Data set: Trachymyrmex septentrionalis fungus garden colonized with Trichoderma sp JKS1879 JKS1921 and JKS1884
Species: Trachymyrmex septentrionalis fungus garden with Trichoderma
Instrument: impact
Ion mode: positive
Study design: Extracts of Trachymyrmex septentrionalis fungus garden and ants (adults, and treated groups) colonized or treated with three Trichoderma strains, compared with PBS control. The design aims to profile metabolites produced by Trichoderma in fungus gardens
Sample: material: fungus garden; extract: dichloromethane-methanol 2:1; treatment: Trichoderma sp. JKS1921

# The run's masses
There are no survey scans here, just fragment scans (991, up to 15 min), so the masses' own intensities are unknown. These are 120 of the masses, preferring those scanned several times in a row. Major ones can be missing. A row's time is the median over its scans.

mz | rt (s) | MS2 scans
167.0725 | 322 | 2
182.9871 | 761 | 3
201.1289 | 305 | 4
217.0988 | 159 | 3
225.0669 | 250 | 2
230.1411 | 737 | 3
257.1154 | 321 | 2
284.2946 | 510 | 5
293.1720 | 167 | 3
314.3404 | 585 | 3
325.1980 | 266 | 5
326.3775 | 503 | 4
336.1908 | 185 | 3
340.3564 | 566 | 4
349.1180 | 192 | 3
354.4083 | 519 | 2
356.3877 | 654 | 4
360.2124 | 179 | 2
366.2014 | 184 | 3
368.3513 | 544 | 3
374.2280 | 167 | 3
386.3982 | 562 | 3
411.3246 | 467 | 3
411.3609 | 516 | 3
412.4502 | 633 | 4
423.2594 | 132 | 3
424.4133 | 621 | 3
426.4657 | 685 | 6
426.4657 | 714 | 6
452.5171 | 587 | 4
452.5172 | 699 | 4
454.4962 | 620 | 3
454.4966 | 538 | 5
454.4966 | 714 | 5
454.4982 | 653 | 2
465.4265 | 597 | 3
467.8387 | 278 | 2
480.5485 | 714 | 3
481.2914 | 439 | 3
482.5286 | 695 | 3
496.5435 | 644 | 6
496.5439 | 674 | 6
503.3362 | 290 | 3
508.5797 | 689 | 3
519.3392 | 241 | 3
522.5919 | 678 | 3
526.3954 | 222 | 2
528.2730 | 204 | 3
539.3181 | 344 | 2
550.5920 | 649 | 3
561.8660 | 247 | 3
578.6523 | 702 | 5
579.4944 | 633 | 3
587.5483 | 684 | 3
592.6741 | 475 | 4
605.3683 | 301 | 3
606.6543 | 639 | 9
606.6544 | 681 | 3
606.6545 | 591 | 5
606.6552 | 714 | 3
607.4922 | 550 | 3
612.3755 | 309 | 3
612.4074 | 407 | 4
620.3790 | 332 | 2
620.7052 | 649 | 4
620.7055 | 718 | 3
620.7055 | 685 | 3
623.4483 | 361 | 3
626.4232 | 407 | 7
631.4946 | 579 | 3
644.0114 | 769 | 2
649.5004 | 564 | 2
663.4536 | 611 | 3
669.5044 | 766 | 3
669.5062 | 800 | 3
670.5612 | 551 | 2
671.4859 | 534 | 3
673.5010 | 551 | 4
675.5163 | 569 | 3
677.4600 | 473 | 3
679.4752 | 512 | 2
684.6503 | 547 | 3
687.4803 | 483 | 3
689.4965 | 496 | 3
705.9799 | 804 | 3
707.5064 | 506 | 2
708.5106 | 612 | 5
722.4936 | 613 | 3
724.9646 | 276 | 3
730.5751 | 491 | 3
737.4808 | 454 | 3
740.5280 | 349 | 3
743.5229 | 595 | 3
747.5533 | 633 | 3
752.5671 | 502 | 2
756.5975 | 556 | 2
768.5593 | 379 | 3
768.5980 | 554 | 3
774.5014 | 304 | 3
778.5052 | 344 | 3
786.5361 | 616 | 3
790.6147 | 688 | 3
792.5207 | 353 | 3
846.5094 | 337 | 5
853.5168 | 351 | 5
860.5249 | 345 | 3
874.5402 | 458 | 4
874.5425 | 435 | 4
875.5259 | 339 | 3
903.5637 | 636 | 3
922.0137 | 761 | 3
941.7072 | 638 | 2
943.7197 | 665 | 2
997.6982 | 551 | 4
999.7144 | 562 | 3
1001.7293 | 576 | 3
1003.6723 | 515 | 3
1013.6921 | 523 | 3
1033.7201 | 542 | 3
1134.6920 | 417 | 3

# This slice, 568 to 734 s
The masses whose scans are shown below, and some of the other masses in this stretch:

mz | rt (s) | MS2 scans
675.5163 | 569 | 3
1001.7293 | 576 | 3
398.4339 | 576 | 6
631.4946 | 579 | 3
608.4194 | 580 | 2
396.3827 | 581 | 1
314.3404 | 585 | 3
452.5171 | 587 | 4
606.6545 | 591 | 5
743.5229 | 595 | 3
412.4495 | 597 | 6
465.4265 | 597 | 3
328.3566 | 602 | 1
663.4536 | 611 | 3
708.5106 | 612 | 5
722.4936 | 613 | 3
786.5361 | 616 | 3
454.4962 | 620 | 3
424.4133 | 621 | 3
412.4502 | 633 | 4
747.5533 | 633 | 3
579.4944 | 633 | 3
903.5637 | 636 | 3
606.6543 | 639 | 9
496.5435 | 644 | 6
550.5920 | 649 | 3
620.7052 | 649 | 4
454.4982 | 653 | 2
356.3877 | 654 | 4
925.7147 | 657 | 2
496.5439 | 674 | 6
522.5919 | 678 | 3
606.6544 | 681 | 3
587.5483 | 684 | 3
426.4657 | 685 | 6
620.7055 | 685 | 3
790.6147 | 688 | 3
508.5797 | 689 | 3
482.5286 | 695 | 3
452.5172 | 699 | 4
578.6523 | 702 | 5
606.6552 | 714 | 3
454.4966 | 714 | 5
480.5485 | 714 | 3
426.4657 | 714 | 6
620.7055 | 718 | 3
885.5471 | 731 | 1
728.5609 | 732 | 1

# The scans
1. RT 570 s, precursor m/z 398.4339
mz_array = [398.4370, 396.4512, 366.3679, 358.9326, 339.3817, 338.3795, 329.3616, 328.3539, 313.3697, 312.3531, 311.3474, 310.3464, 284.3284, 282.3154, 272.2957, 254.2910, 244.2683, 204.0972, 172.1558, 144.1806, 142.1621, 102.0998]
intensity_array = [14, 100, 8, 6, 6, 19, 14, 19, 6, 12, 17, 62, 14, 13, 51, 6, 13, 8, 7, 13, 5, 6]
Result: Tentative composition C26H56NO+.

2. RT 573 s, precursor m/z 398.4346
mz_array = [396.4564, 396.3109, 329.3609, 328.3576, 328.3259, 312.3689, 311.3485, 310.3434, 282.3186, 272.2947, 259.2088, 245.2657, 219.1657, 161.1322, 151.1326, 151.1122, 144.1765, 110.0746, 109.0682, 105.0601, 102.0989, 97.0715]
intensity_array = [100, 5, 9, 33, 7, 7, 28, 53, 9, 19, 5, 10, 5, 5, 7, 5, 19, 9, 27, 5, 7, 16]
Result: Tentative composition C26H56NO+. This scan alone may not settle the call. Some main peaks are unassigned, so the spectrum may be mixed.

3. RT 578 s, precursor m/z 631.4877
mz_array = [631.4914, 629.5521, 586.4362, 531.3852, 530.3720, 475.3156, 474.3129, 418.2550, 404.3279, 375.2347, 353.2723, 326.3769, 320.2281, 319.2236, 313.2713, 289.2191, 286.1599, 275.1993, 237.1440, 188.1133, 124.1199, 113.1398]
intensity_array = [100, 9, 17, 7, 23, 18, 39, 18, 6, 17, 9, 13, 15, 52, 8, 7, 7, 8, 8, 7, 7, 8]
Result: Tentative composition C37H68NaO6+. This scan alone may not settle the call. Some main peaks are unassigned, so the spectrum may be mixed.

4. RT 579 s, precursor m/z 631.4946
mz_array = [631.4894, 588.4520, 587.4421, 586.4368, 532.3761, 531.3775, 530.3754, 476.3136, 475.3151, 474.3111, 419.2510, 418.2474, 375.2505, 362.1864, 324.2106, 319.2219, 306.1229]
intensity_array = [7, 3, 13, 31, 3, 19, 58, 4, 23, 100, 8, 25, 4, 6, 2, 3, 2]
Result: Tentative composition C37H68NaO6+. This scan alone may not settle the call. Some main peaks are unassigned, so the spectrum may be mixed.

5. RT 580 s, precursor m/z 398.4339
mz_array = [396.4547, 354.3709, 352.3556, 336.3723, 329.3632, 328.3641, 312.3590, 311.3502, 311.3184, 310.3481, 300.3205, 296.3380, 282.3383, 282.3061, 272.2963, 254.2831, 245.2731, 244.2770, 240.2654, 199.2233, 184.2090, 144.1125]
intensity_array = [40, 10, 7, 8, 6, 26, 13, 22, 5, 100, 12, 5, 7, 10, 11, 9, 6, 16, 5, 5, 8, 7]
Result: Tentative composition C26H56NO+.

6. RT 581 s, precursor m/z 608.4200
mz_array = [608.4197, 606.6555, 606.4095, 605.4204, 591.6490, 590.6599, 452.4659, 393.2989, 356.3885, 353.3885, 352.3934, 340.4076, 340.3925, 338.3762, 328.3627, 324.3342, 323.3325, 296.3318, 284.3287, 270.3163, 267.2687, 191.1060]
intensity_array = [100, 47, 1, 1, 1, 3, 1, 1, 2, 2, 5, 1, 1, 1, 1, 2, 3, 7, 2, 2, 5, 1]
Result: Tentative composition C36H60NNaO3P+. Another ion of the same compound would help confirm this.

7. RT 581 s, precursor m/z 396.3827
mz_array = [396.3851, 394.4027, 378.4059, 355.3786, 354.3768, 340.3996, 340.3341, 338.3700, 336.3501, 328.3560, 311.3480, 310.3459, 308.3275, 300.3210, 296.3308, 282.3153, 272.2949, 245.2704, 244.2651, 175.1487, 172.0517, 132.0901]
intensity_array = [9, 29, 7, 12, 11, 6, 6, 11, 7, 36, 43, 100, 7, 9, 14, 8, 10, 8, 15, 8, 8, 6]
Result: Tentative composition C25H50NO2+. This scan alone may not settle the call.

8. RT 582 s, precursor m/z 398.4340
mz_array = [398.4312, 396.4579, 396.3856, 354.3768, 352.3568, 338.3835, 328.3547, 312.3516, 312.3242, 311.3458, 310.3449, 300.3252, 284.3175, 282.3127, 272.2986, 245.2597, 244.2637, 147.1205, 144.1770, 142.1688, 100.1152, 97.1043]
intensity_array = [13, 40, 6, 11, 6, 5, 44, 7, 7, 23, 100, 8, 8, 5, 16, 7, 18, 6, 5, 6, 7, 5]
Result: Tentative composition C26H56NO+. This scan alone may not settle the call.

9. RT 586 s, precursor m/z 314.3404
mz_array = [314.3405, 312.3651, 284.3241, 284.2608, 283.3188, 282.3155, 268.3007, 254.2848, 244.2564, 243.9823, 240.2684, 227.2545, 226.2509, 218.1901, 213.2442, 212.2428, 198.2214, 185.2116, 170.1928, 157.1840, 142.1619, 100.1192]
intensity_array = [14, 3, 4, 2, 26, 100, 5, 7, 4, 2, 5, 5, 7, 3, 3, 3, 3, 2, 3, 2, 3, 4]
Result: Neutral losses: CH4O to 282.3155. Tentative formulas, best first: C20H44NO+ 0.40. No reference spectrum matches.

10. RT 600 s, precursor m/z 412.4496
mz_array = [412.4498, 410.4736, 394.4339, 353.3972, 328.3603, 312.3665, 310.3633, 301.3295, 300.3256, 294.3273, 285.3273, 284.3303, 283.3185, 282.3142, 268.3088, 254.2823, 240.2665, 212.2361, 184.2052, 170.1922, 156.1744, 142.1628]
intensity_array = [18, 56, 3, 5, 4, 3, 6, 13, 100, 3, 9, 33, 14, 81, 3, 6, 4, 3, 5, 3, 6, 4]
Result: Tentative composition C27H58NO+. This scan alone may not settle the call.

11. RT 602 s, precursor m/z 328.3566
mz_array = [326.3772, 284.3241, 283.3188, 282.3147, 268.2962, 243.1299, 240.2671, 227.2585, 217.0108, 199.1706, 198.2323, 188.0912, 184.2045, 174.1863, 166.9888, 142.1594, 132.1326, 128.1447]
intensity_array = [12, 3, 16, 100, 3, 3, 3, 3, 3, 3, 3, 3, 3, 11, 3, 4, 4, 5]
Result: Tentative composition C21H46NO+. The call may need more than this one scan.

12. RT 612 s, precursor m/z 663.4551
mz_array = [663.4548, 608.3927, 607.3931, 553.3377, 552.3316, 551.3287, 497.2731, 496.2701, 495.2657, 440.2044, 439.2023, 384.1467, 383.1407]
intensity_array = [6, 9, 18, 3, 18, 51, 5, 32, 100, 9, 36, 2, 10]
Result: [M+H]+, C42H63O4P, CC(C)(C)c1ccc(OP(=O)(Oc2ccc(C(C)(C)C)cc2C(C)(C)C)Oc2ccc(C(C)(C)C)cc2C(C)(C)C)c(C(C)(C)C)c1, Tris(2,4-di-tert-butylphenyl)phosphate [level 2] No standard was run, so an isomer is possible. Compound class: Organic acids and derivatives > Organic phosphoric acids and derivatives.
Peak formulas, by exact mass: 663.4548 = C42H64O4P+ (precursor) | 607.3931 = C38H56O4P+ | 551.3287 = C34H48O4P+ | 495.2657 = C30H40O4P+ | 439.2023 = C26H32O4P+ | 383.1407 = C22H24O4P+

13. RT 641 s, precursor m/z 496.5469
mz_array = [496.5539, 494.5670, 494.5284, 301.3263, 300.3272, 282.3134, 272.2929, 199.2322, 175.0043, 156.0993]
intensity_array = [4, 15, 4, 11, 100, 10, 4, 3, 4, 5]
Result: The ion is C33H70NO+.
Peak formulas, by exact mass: 300.3272 = C19H42NO+

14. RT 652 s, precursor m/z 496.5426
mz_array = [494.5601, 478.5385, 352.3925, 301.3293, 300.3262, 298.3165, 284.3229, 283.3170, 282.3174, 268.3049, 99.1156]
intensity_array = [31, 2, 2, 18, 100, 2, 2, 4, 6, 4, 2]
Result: The ion is C33H70NO+.
Peak formulas, by exact mass: 300.3262 = C19H42NO+ | 282.3174 = C19H40N+

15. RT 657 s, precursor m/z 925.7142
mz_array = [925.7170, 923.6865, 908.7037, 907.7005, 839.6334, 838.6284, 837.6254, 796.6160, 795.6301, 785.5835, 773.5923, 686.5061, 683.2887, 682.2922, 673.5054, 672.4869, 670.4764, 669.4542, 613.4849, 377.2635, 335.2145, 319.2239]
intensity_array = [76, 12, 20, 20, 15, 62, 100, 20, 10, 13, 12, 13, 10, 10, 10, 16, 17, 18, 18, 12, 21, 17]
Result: Tentative composition C55H98NaO9+.
Peak formulas, by exact mass: 925.7170 = C55H98NaO9+ (precursor) | 907.7005 = C55H96NaO8+ | 838.6284 = C50H87NaO8+• | 837.6254 = C50H86NaO8+ | 670.4764 = C39H67NaO7+• | 319.2239 = C18H32NaO3+

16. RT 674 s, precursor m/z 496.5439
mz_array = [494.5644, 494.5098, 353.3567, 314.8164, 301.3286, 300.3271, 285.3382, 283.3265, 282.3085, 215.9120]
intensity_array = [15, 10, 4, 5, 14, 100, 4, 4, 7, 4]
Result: The ion is C33H70NO+.
Peak formulas, by exact mass: 300.3271 = C19H42NO+

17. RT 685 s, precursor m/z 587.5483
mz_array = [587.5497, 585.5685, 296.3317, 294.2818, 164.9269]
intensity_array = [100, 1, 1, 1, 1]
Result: The ion is C36H72N2NaO2+. Another ion of the same compound would help confirm this.
Peak formulas, by exact mass: 587.5497 = C36H72N2NaO2+ (precursor) | 296.3317 = C20H42N+ | 294.2818 = C19H36NO+

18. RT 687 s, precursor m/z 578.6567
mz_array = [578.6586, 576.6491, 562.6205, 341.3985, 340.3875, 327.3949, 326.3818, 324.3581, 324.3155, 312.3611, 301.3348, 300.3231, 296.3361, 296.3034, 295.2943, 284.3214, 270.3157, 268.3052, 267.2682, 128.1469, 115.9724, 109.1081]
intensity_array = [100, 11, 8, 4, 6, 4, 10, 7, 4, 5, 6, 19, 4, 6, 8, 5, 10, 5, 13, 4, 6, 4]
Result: Tentative composition C40H84N+. This scan alone may not settle the call.

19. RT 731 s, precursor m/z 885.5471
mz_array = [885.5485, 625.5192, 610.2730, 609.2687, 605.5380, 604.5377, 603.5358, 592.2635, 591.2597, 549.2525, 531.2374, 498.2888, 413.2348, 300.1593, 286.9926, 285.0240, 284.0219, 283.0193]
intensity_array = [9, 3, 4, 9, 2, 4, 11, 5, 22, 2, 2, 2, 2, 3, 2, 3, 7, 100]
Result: C45H83NaO13P+; most likely C45H83O13P as [M+Na]+. No structure assigned. Likely class: Glycerophospholipids.
Peak formulas, by exact mass: 885.5485 = C45H83NaO13P+ (precursor) | 283.0193 = C6H13NaO9P+

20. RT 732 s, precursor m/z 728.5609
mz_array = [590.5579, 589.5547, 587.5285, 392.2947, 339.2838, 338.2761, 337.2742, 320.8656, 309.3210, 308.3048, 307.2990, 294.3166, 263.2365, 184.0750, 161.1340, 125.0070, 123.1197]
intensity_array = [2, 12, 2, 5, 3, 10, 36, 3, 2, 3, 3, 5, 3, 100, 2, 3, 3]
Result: Tentative composition C41H79NO7P+. Likely class: Glycerophospholipids. This scan alone may not settle the call.
Peak formulas, by exact mass: 337.2742 = C21H37O3+ | 294.3166 = C20H40N+ | 184.0750 = C5H15NO4P+

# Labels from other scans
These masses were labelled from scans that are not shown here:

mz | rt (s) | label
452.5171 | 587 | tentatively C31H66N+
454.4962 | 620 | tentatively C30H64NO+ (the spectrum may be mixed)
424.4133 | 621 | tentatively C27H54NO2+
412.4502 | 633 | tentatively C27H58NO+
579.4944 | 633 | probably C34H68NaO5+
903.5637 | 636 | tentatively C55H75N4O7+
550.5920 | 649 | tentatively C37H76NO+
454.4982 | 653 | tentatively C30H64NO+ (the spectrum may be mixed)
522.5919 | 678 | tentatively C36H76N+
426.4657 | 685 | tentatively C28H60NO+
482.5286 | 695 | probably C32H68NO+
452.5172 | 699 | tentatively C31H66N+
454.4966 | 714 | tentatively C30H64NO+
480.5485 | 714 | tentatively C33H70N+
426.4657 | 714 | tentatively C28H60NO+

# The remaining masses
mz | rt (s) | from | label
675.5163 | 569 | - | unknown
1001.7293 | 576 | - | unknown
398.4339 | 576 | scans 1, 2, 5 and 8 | tentatively C26H56NO+
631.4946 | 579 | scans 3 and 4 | tentatively C37H68NaO6+ (the spectrum may be mixed)
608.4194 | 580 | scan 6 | tentatively C36H60NNaO3P+
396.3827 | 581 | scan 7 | tentatively C25H50NO2+
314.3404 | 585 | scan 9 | unknown
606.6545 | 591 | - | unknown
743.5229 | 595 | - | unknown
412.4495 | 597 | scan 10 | tentatively C27H58NO+
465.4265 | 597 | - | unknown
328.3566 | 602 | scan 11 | tentatively C21H46NO+
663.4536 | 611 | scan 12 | putatively Tris(2,4-di-tert-butylphenyl)phosphate, C42H63O4P [M+H]+, usually a lab contaminant
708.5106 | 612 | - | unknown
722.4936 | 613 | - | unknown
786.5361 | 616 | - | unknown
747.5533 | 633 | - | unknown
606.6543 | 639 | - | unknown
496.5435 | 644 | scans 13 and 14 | C33H70NO+
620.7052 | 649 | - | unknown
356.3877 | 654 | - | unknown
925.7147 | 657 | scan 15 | tentatively C55H98NaO9+
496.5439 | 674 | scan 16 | C33H70NO+
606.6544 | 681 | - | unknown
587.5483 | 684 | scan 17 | probably C36H72N2NaO2+
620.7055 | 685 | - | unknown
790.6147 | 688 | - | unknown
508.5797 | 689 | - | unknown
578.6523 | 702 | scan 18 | tentatively C40H84N+
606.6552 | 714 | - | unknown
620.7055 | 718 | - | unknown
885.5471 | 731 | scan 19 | probably C45H83O13P [M+Na]+
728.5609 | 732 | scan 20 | tentatively C41H79NO7P+